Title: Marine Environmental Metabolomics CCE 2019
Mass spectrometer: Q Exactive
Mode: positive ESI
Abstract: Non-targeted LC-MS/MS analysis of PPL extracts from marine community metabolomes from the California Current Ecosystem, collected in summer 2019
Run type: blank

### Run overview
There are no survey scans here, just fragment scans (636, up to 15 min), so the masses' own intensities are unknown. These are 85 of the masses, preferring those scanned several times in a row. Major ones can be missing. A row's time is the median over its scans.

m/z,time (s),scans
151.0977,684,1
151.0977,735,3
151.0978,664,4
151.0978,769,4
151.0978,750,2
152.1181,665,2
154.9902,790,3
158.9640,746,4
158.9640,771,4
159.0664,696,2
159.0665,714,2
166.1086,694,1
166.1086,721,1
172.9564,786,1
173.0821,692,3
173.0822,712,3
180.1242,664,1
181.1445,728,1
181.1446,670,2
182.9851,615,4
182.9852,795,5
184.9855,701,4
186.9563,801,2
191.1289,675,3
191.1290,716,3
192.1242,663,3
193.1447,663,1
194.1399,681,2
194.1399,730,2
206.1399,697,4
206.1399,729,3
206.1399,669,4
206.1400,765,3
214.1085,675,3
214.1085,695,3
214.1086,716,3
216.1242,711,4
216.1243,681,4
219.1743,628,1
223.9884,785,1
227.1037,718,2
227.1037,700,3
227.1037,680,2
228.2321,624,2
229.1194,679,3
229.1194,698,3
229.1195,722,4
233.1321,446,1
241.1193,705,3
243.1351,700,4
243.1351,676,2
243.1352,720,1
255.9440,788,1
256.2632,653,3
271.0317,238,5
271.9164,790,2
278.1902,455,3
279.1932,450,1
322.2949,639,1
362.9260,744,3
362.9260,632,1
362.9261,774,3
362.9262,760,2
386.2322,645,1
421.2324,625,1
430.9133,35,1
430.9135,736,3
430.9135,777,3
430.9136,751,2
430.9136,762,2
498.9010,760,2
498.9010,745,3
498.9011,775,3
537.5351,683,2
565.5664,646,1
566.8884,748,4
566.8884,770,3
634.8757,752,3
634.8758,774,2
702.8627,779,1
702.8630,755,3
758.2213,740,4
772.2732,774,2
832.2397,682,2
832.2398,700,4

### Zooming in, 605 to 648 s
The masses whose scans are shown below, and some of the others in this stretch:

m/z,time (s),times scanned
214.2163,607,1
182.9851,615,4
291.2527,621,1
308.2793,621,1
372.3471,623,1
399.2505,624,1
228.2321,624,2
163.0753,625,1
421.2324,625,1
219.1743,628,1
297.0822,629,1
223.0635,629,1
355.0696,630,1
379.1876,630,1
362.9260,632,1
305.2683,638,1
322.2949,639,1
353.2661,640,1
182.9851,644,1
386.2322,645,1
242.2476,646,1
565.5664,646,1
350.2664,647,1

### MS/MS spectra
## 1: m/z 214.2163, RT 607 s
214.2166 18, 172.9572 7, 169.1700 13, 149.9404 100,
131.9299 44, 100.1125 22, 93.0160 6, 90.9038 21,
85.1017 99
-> C13H28NO+; most likely C13H27NO as [M+H]+. No structure assigned. Some main peaks are unassigned, so the spectrum may be mixed.

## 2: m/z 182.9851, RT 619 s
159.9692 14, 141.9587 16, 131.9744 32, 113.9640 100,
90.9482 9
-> Likely inorganic or metal-containing ion. Confidence 0.80.

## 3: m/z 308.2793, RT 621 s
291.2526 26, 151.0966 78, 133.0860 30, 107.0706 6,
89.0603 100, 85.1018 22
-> Tentatively 2-[2-(2-decoxyethoxy)ethoxy]ethanol, CCCCCCCCCCOCCOCCOCCO or a related isomer (C16H34O4, [M+NH4]+). Confidence 0.56. Likely class: Organooxygen compounds.
Fragment ions:
- m/z 151.0966 C6H15O4+ loss of C10H23N
- m/z 107.0706 C4H11O3+
- m/z 85.1018 C6H13+

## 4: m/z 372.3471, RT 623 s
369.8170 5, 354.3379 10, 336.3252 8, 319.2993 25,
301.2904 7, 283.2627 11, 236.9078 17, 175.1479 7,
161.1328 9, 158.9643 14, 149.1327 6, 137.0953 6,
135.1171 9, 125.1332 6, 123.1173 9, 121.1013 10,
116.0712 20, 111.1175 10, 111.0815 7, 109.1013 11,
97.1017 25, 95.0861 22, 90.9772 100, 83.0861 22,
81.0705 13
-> Composition C22H46NO3+; not identified further. This scan alone may not settle the call.

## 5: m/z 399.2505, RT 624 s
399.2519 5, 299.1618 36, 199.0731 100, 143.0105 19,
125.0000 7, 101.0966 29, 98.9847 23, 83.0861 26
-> Level 2: Tri(butoxyethyl)phosphate | C18H39O7P | [M+H]+ | CCCCOCCOP(=O)(OCCOCCCC)OCCOCCCC. Compound class: Organic acids and derivatives / Organic phosphoric acids and derivatives.
Fragment ions:
- m/z 399.2519 C18H40O7P+ (precursor)
- m/z 199.0731 C6H16O5P+
- m/z 143.0105 C2H8O5P+
- m/z 125.0000 C2H6O4P+
- m/z 101.0966 C6H13O+ from *CCOCCCC
- m/z 98.9847 H4O4P+
- m/z 83.0861 C6H11+

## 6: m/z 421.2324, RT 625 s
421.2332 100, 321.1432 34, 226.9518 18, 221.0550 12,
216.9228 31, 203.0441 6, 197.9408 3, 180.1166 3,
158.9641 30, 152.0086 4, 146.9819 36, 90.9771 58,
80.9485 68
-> Comes out with scan 5, and together they fit one molecule, C18H39O7P, as [M+H]+ there and [M+Na]+ here. The ion is then C18H39NaO7P+.

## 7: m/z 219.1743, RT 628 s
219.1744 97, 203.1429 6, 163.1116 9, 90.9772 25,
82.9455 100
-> Composition C15H23O+; not identified further. Some main peaks are unassigned, so the spectrum may be mixed.

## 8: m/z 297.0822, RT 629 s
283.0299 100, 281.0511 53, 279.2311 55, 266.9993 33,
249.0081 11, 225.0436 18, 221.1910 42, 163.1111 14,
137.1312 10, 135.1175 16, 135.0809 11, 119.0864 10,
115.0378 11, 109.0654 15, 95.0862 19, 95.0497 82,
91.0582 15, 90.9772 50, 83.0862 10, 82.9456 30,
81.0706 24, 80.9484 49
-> By mass alone: 95.0862 C7H11+, 95.0497 C6H7O+, 83.0862 C6H11+, 81.0706 C6H9+.

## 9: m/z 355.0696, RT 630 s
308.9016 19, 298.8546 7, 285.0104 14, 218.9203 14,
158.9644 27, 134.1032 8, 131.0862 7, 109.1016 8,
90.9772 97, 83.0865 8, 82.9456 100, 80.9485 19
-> Likely inorganic or metal-containing ion. Confidence 0.80.

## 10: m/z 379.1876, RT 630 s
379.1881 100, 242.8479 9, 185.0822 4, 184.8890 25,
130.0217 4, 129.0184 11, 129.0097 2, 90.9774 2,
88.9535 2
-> Tentative composition C22H28NaO4+. This scan alone may not settle the call.

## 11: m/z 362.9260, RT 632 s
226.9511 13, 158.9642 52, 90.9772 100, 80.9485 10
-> Likely salt cluster ion. Confidence 0.94.

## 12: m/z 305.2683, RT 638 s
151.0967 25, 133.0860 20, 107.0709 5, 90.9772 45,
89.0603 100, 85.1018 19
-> Tentatively 2-[2-(2-undecoxyethoxy)ethoxy]ethanol, CCCCCCCCCCCOCCOCCOCCO or a related isomer (C17H36O4, [M+H]+). Confidence 0.53.
Fragment ions:
- m/z 151.0967 C6H15O4+ loss of C11H22
- m/z 107.0709 C4H11O3+ loss of C13H26O
- m/z 85.1018 C6H13+
Candidates for C17H36O4 [M+H]+, with the chance of each:
- 44% 2-[2-(2-undecoxyethoxy)ethoxy]ethanol, CCCCCCCCCCCOCCOCCOCCO
- 4% 2-[2-[2-(8-methyldecoxy)ethoxy]ethoxy]ethanol, CCC(C)CCCCCCCOCCOCCOCCO
- 3% 2-[2-[2-(2-methyldecoxy)ethoxy]ethoxy]ethanol, CCCCCCCCC(C)COCCOCCOCCO
- 49% something else

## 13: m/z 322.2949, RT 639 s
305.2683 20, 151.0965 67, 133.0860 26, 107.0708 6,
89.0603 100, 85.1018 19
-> Appears at about the same time as scan 12, and the two masses fit one molecule, C17H36O4, as [M+H]+ there and [M+NH4]+ here. Tentatively 2-[2-(2-undecoxyethoxy)ethoxy]ethanol, CCCCCCCCCCCOCCOCCOCCO or a related isomer (C17H36O4, [M+NH4]+). Confidence 0.69.
Fragment ions:
- m/z 151.0965 C6H15O4+ loss of C11H25N
- m/z 107.0708 C4H11O3+
- m/z 85.1018 C6H13+

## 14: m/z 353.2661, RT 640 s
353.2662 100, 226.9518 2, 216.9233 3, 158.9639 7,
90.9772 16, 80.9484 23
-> Composition C19H38NaO4+; not identified further. This ion alone may not settle the call.

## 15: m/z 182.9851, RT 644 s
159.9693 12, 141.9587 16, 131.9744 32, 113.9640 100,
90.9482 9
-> Likely inorganic or metal-containing ion. Confidence 0.80.

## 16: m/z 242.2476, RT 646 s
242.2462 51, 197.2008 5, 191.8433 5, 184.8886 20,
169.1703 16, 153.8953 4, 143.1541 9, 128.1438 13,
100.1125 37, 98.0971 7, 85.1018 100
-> Tentative formulas, best first: C15H32NO+ 0.69. Top candidate: [M+H]+ of C15H31NO. Under C15H32NO+: peaks explained: 128.1438 C8H18N+, 100.1125 C6H14N+, 98.0971 C6H12N+, 85.1018 C6H13+.

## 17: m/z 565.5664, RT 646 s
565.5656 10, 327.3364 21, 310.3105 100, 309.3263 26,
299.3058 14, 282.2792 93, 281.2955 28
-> [M+H]+ of C36H72N2O2; probably N-[2-(hexadecanoylamino)ethyl]octadecanamide, CCCCCCCCCCCCCCCCCC(=O)NCCNC(=O)CCCCCCCCCCCCCCC or a near isomer. Confidence 0.73. Likely class: Fatty Acyls.
Fragment ions:
- m/z 565.5656 C36H73N2O2+ (precursor)
- m/z 310.3105 C20H40NO+
- m/z 299.3058 C18H39N2O+
- m/z 282.2792 C18H36NO+
- m/z 281.2955 C18H37N2+

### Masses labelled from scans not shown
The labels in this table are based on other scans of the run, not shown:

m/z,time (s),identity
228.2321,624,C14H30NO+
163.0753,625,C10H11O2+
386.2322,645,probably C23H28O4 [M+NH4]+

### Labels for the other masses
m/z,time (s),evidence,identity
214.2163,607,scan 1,probably C13H27NO [M+H]+ (the spectrum may be mixed)
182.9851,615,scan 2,probably an inorganic or metal-containing ion
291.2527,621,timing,"probably [M+H]+ of the molecule that gives 308.2793 (tentatively 2-[2-(2-decoxyethoxy)ethoxy]ethanol or an isomer), usually a lab contaminant"
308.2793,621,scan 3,"tentatively 2-[2-(2-decoxyethoxy)ethoxy]ethanol or an isomer, C16H34O4 [M+NH4]+, usually a lab contaminant"
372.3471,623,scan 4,probably C22H46NO3+
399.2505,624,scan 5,"putatively Tri(butoxyethyl)phosphate, C18H39O7P [M+H]+, usually a lab contaminant"
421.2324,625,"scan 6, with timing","probably [M+Na]+ of the molecule that gives 399.2505 (putatively Tri(butoxyethyl)phosphate), usually a lab contaminant"
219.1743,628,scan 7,probably C15H23O+ (the spectrum may be mixed)
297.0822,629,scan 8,unknown
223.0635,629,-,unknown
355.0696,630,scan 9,probably an inorganic or metal-containing ion
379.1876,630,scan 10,tentatively C22H28NaO4+
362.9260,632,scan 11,probably a salt cluster ion
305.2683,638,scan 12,"tentatively 2-[2-(2-undecoxyethoxy)ethoxy]ethanol or an isomer, C17H36O4 [M+H]+, usually a lab contaminant"
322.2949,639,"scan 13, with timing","probably [M+NH4]+ of the molecule that gives 305.2683 (tentatively 2-[2-(2-undecoxyethoxy)ethoxy]ethanol or an isomer), usually a lab contaminant"
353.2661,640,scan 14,probably C19H38NaO4+
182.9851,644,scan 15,probably an inorganic or metal-containing ion
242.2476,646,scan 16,unknown
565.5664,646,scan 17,"likely N-[2-(hexadecanoylamino)ethyl]octadecanamide or an isomer, C36H72N2O2 [M+H]+, usually a lab contaminant"
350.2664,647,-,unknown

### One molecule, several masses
- At 621 s, 2 masses probably come from one molecule, tentatively 2-[2-(2-decoxyethoxy)ethoxy]ethanol or an isomer (C16H34O4), usually a lab contaminant: 308.2793 [M+NH4]+ and 291.2527 [M+H]+.
- At 624 s, 2 masses probably come from one molecule, putatively Tri(butoxyethyl)phosphate (C18H39O7P), usually a lab contaminant: 399.2505 [M+H]+ and 421.2324 [M+Na]+.
- At 638 s, 2 masses probably come from one molecule, tentatively 2-[2-(2-undecoxyethoxy)ethoxy]ethanol or an isomer (C17H36O4), usually a lab contaminant: 305.2683 [M+H]+ and 322.2949 [M+NH4]+.